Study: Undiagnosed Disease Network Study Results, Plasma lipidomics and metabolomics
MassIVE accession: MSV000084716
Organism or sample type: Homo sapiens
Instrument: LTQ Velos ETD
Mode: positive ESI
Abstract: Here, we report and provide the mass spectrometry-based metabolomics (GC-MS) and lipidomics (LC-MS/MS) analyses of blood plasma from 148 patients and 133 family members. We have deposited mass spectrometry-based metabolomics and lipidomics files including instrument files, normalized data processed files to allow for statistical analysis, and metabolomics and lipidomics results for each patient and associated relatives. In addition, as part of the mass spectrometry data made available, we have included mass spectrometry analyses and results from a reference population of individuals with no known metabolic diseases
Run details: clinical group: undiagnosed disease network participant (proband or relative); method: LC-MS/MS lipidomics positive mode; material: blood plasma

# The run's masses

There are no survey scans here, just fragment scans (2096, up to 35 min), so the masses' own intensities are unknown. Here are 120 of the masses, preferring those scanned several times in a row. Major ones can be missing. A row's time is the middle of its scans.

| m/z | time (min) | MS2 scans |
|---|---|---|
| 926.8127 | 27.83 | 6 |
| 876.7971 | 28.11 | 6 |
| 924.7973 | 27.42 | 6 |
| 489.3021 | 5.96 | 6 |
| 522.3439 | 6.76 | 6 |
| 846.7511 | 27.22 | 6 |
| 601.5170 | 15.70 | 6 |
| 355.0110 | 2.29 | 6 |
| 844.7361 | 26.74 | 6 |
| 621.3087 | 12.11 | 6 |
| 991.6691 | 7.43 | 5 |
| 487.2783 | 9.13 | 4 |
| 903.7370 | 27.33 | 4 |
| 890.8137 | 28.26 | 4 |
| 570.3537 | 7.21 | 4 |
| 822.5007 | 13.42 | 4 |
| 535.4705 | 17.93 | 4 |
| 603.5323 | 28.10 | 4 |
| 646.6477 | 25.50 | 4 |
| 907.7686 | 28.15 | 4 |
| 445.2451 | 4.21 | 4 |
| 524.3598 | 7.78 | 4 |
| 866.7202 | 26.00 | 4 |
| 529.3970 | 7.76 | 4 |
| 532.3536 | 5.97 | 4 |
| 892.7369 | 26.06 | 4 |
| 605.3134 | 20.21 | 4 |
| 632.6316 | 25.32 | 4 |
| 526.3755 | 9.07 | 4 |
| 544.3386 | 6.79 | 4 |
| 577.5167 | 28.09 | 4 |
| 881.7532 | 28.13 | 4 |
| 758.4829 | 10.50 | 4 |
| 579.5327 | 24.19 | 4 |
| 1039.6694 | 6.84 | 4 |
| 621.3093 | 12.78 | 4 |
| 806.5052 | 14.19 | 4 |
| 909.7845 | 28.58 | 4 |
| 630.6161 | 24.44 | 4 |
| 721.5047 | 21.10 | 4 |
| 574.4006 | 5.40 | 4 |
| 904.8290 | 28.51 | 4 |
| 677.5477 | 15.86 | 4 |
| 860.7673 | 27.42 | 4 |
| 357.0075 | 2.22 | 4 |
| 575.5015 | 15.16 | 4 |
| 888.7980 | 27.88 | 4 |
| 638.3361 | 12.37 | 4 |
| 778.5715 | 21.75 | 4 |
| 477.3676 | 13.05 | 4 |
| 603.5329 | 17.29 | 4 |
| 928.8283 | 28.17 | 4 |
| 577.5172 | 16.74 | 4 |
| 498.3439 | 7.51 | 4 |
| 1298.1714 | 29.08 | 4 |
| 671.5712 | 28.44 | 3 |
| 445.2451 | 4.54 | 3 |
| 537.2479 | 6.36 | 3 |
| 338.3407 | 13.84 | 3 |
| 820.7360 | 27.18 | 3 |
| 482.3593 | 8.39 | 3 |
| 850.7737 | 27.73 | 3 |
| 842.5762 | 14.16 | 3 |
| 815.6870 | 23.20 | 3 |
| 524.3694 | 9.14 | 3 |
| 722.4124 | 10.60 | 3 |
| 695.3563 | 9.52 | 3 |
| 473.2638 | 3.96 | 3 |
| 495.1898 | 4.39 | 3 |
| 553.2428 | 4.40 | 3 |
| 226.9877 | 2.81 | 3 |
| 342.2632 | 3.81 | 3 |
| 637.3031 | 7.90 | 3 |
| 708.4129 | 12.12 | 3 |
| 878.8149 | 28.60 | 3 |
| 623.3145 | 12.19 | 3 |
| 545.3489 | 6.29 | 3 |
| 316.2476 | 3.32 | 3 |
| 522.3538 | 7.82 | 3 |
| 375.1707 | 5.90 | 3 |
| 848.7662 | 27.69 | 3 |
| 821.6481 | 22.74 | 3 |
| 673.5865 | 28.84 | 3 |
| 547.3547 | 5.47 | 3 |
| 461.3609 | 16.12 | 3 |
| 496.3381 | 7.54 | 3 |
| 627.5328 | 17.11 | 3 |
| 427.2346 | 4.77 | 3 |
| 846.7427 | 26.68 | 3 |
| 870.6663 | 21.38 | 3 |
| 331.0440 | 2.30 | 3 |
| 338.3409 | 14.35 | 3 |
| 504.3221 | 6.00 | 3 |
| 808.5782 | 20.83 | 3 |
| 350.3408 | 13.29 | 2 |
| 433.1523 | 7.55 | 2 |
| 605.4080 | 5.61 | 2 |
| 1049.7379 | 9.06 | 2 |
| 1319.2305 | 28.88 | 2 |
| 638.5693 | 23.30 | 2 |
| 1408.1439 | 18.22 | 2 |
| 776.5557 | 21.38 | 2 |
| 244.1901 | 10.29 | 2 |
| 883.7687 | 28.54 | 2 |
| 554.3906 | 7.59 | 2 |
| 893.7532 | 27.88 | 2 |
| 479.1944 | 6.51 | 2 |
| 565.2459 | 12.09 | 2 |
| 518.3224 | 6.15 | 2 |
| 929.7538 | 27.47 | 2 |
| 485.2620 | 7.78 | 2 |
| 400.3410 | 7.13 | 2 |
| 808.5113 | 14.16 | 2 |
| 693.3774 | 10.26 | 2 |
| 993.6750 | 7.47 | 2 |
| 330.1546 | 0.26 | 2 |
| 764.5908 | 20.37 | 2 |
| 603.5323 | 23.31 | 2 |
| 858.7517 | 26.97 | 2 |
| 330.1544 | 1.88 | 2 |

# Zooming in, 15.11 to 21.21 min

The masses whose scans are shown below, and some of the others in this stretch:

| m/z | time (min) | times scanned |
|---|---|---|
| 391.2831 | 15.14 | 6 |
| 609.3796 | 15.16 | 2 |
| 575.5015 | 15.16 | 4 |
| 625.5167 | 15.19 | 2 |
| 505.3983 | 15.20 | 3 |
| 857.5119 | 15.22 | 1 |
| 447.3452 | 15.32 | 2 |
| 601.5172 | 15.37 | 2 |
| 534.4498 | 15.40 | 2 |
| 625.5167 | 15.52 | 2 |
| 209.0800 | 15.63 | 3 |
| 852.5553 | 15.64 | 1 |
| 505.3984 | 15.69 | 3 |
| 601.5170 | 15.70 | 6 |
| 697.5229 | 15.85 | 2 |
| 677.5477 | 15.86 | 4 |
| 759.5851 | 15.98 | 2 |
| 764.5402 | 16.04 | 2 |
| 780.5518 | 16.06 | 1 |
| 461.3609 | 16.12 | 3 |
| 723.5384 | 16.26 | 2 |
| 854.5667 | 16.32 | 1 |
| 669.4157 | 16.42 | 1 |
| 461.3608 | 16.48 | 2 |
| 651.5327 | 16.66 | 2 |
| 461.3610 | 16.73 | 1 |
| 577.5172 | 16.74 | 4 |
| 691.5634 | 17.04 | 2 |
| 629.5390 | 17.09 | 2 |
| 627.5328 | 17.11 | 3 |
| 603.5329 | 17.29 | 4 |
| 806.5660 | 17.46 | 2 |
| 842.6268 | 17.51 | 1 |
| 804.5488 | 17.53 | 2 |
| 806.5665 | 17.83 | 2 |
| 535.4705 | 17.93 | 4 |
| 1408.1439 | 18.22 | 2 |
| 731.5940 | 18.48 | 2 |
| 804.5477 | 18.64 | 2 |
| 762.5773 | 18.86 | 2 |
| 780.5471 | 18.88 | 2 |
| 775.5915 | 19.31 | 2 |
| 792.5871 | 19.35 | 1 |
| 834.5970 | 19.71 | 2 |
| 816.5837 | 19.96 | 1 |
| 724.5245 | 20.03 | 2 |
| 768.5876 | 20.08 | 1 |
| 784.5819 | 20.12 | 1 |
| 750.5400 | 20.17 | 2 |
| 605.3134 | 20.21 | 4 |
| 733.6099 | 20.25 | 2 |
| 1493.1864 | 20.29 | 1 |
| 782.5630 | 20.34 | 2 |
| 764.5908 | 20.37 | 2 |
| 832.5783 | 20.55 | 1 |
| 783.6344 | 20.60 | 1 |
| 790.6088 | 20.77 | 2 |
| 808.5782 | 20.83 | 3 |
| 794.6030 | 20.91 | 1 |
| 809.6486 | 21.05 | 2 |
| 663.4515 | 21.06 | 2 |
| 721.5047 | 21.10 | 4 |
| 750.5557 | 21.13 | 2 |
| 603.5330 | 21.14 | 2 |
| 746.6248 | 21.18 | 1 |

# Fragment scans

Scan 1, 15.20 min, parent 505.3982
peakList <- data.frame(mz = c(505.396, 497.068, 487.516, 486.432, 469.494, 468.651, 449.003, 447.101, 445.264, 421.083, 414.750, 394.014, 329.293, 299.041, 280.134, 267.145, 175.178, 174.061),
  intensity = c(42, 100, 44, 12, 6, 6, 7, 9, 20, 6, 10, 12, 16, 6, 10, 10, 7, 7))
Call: Tentative composition C30H53N2O4+. A better scan would help confirm this. Some main peaks are unassigned, so the spectrum may be mixed.

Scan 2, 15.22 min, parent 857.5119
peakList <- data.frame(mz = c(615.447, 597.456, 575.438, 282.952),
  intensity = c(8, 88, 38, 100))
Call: Tentative composition C43H79NaO13P+. A better scan would help confirm this.
Peak assignments: m/z 575.438 C30H65NaO6P+; m/z 615.447 C34H63O9+

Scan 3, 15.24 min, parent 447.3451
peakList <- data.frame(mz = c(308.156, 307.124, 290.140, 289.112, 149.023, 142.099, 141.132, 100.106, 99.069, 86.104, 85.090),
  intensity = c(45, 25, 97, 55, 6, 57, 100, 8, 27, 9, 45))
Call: Tentative composition C28H47O4+. Some main peaks are unassigned, so the spectrum may be mixed.

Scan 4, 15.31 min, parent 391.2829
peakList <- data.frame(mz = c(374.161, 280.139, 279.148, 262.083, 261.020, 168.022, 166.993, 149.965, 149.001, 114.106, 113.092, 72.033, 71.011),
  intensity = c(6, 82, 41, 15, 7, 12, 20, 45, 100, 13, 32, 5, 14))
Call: Tentative composition C24H39O4+. A better scan would help confirm this. Some main peaks are unassigned, so the spectrum may be mixed.

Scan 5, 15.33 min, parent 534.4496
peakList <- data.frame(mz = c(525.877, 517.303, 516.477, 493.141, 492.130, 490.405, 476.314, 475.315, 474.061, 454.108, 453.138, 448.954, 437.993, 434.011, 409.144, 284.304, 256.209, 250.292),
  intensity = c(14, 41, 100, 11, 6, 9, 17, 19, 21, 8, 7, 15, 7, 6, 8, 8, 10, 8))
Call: Tentative composition C33H60NO4+. A better scan would help confirm this. Some main peaks are unassigned, so the spectrum may be mixed.

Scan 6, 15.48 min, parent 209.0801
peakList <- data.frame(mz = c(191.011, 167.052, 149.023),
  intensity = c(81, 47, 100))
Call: C11H13O4+; most likely C11H12O4 as [M+H]+. No structure assigned. Some main peaks are unassigned, so the spectrum may be mixed.

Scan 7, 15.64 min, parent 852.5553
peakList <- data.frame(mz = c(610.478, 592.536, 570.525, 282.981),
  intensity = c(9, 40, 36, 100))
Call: Tentative composition C43H83NO13P+. Another ion of the same compound would help confirm this.

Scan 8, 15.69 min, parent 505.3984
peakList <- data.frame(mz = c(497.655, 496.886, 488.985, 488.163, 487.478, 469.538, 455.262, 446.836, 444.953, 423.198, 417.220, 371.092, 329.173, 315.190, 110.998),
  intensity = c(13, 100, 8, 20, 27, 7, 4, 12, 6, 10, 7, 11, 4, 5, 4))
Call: Tentative composition C30H53N2O4+. A better scan would help confirm this. Some main peaks are unassigned, so the spectrum may be mixed.

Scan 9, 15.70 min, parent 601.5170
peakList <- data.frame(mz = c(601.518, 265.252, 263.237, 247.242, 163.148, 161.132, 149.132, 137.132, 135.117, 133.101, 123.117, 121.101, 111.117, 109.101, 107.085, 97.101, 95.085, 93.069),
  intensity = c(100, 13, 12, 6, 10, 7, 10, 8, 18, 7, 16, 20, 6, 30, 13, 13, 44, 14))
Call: C39H69O4+; most likely C39H70O5 as [M+H-H2O]+. No structure assigned.
Peak assignments: m/z 93.069 C7H9+; m/z 95.085 C7H11+; m/z 97.101 C7H13+; m/z 107.085 C8H11+; m/z 109.101 C8H13+; m/z 111.117 C8H15+; m/z 121.101 C9H13+; m/z 123.117 C9H15+; m/z 133.101 C10H13+; m/z 135.117 C10H15+; m/z 137.132 C10H17+; m/z 149.132 C11H17+; m/z 161.132 C12H17+; m/z 163.148 C12H19+; m/z 247.242 C18H31+; m/z 263.237 C18H31O+; m/z 265.252 C18H33O+; m/z 601.518 precursor

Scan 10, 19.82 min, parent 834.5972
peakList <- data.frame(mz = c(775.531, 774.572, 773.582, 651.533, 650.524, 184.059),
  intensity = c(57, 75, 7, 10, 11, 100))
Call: Tentative composition C48H85NO8P+. A better scan would help confirm this.

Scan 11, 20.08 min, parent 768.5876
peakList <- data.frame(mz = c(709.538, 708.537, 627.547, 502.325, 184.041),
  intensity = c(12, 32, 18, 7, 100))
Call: Tentative composition C44H83NO7P+. A better scan would help confirm this.

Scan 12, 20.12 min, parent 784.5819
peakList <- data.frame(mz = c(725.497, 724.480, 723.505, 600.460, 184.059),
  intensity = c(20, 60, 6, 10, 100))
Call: C44H83NO8P+; most likely C44H82NO8P as [M+H]+. No structure assigned. A better scan would help confirm this.
Peak assignments: m/z 184.059 C8H10NO4+; m/z 600.460 C30H67NO8P+

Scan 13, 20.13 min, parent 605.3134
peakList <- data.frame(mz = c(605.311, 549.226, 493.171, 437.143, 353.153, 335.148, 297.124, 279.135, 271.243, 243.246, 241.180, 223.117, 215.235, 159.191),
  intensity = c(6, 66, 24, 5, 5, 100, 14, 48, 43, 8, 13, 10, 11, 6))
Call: Ion formula C33H51O6P2+; adduct and structure open. A better scan would help confirm this.

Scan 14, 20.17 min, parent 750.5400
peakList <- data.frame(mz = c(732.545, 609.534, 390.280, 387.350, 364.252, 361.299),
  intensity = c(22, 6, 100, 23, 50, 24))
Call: Tentative composition C43H77NO7P+.
Peak assignments: m/z 387.350 C26H45NO+•; m/z 390.280 C27H36NO+; m/z 609.534 C38H74O3P+

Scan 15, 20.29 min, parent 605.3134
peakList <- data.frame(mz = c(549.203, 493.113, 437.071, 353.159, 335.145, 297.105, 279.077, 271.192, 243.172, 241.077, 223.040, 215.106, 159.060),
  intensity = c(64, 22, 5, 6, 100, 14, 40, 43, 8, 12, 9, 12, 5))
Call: Ion formula C33H51O6P2+; adduct and structure open. A better scan would help confirm this. Some main peaks are unassigned, so the spectrum may be mixed.

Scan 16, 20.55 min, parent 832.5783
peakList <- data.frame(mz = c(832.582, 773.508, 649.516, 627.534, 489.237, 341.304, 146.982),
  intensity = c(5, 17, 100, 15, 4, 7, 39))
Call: A weak lead: PC 38:4, C46H84NO8P, [M+Na]+.
Peak assignments: m/z 146.982 C2H5NaO4P+; m/z 341.304 C21H41O3+; m/z 489.237 C25H39NaO6P+; m/z 627.534 C41H71O4+; m/z 773.508 C43H75NaO8P+; m/z 832.582 precursor

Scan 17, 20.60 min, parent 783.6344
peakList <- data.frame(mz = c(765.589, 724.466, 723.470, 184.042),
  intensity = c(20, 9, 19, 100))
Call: Probably SM 40:3;O2, C45H87N2O6P, as [M+H]+. A better scan would help confirm this.

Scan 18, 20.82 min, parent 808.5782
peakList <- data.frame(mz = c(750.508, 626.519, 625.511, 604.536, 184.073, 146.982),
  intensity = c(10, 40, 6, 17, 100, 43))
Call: Tentative composition C44H84NNaO8P+. A better scan would help confirm this.
Peak assignments: m/z 146.982 C2H5NaO4P+

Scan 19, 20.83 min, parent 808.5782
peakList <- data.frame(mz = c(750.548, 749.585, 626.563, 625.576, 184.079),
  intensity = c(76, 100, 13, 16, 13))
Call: Ion formula C44H84NNaO8P+; adduct and structure open. A better scan would help confirm this.

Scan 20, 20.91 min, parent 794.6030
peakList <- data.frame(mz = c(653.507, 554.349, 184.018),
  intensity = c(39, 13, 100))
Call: Tentative composition C46H85NO7P+. Some main peaks are unassigned, so the spectrum may be mixed.

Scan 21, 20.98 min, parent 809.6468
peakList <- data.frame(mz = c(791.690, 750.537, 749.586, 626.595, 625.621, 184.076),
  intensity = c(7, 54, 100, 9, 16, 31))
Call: Tentative composition C47H90N2O6P+. A better scan would help confirm this.

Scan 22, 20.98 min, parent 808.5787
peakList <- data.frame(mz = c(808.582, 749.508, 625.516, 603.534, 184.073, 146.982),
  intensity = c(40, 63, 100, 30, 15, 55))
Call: Tentative composition C44H84NNaO8P+. Likely class: Glycerophospholipids.
Peak assignments: m/z 146.982 C2H5NaO4P+; m/z 603.534 C39H71O4+; m/z 749.508 C41H75NaO8P+; m/z 808.582 precursor

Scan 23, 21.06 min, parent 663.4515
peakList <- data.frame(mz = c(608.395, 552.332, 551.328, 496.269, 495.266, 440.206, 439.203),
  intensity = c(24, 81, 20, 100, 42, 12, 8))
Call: Likely Tris(2,4-di-tert-butylphenyl)phosphate, CC(C)(C)c1ccc(OP(=O)(Oc2ccc(C(C)(C)C)cc2C(C)(C)C)Oc2ccc(C(C)(C)C)cc2C(C)(C)C)c(C(C)(C)C)c1 (C42H63O4P, [M+H]+).

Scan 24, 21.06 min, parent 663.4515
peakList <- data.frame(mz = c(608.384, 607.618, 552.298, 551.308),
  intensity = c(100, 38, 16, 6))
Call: Ion formula C42H64O4P+; adduct and structure open. A better scan would help confirm this. Some main peaks are unassigned, so the spectrum may be mixed.

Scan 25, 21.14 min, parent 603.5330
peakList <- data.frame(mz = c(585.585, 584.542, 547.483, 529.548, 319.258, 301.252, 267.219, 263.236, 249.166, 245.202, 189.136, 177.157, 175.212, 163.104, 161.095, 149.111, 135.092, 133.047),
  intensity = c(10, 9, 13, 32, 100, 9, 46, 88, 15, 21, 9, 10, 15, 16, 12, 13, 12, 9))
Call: Tentative composition C39H71O4+.

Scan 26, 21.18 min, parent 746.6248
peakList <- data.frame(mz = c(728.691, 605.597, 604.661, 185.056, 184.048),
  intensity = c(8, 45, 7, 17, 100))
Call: Tentative composition C42H86N2O6P+. The selected precursor is its M+1 isotope peak.

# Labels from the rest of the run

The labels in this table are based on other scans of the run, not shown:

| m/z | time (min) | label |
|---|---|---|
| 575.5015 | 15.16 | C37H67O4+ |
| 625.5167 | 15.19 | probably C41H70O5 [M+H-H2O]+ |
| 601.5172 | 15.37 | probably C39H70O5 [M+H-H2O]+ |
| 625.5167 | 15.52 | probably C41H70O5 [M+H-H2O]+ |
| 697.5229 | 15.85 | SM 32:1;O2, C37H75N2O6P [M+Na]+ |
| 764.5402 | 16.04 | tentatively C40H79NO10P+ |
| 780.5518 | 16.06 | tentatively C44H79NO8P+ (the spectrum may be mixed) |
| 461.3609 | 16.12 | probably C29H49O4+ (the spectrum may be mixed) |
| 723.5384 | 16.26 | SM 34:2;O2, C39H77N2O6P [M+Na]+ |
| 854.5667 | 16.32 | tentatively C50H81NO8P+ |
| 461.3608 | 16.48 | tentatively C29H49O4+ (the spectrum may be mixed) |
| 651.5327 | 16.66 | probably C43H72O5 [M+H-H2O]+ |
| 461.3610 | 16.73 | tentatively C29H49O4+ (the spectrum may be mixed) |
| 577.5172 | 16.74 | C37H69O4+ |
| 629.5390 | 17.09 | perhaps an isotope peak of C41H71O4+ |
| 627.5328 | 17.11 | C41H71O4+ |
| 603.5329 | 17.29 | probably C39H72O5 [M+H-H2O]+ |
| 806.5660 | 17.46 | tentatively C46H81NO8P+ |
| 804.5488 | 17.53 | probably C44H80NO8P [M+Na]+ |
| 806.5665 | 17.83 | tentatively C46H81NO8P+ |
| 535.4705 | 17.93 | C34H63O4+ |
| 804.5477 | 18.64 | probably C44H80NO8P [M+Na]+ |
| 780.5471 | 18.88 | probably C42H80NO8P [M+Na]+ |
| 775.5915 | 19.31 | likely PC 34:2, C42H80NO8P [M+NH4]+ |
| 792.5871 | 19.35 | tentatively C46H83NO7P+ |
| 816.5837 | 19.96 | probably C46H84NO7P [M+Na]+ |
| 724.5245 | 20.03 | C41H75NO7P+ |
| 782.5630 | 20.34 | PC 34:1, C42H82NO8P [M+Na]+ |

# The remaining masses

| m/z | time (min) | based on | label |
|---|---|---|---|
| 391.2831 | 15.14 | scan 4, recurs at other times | tentatively C24H39O4+ (the spectrum may be mixed) (perhaps background, or a peak's tail) |
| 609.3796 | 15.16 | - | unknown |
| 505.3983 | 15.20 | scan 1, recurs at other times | tentatively C30H53N2O4+ (the spectrum may be mixed) (perhaps background, or a peak's tail) |
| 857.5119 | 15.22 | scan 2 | tentatively C43H79NaO13P+ |
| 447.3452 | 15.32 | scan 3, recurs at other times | tentatively C28H47O4+ (the spectrum may be mixed) (perhaps background, or a peak's tail) |
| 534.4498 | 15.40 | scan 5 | tentatively C33H60NO4+ (the spectrum may be mixed) |
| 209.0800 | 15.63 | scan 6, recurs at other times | probably C11H12O4 [M+H]+ (the spectrum may be mixed) (perhaps background, or a peak's tail) |
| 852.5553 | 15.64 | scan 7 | tentatively C43H83NO13P+ |
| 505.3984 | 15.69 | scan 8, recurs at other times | tentatively C30H53N2O4+ (the spectrum may be mixed) (perhaps background, or a peak's tail) |
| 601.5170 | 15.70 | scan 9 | probably C39H70O5 [M+H-H2O]+ |
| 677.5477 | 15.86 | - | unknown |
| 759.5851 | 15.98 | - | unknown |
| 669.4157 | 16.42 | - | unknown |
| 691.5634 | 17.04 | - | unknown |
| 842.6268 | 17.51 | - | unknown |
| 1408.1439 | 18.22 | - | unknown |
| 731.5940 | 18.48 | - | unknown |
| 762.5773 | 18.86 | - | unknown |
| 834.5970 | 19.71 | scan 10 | tentatively C48H85NO8P+ |
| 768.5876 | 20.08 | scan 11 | tentatively C44H83NO7P+ |
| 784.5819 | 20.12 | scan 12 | probably C44H82NO8P [M+H]+ |
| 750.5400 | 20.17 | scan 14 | tentatively C43H77NO7P+ |
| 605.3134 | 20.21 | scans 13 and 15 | probably C33H51O6P2+ |
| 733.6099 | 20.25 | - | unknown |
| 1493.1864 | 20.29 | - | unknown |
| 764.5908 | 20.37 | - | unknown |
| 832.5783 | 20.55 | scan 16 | tentatively PC 38:4, C46H84NO8P [M+Na]+ |
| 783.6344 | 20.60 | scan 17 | likely SM 40:3;O2, C45H87N2O6P [M+H]+ |
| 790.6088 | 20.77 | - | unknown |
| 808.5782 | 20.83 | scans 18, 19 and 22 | tentatively C44H84NNaO8P+ |
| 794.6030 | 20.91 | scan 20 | tentatively C46H85NO7P+ (the spectrum may be mixed) |
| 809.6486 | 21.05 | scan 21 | tentatively C47H90N2O6P+ |
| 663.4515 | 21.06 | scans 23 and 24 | likely Tris(2,4-di-tert-butylphenyl)phosphate, C42H63O4P [M+H]+, usually a lab contaminant |
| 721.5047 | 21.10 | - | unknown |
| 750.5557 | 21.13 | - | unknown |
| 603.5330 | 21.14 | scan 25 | tentatively C39H71O4+ |
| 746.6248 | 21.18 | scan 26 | perhaps an isotope peak of C42H86N2O6P+ |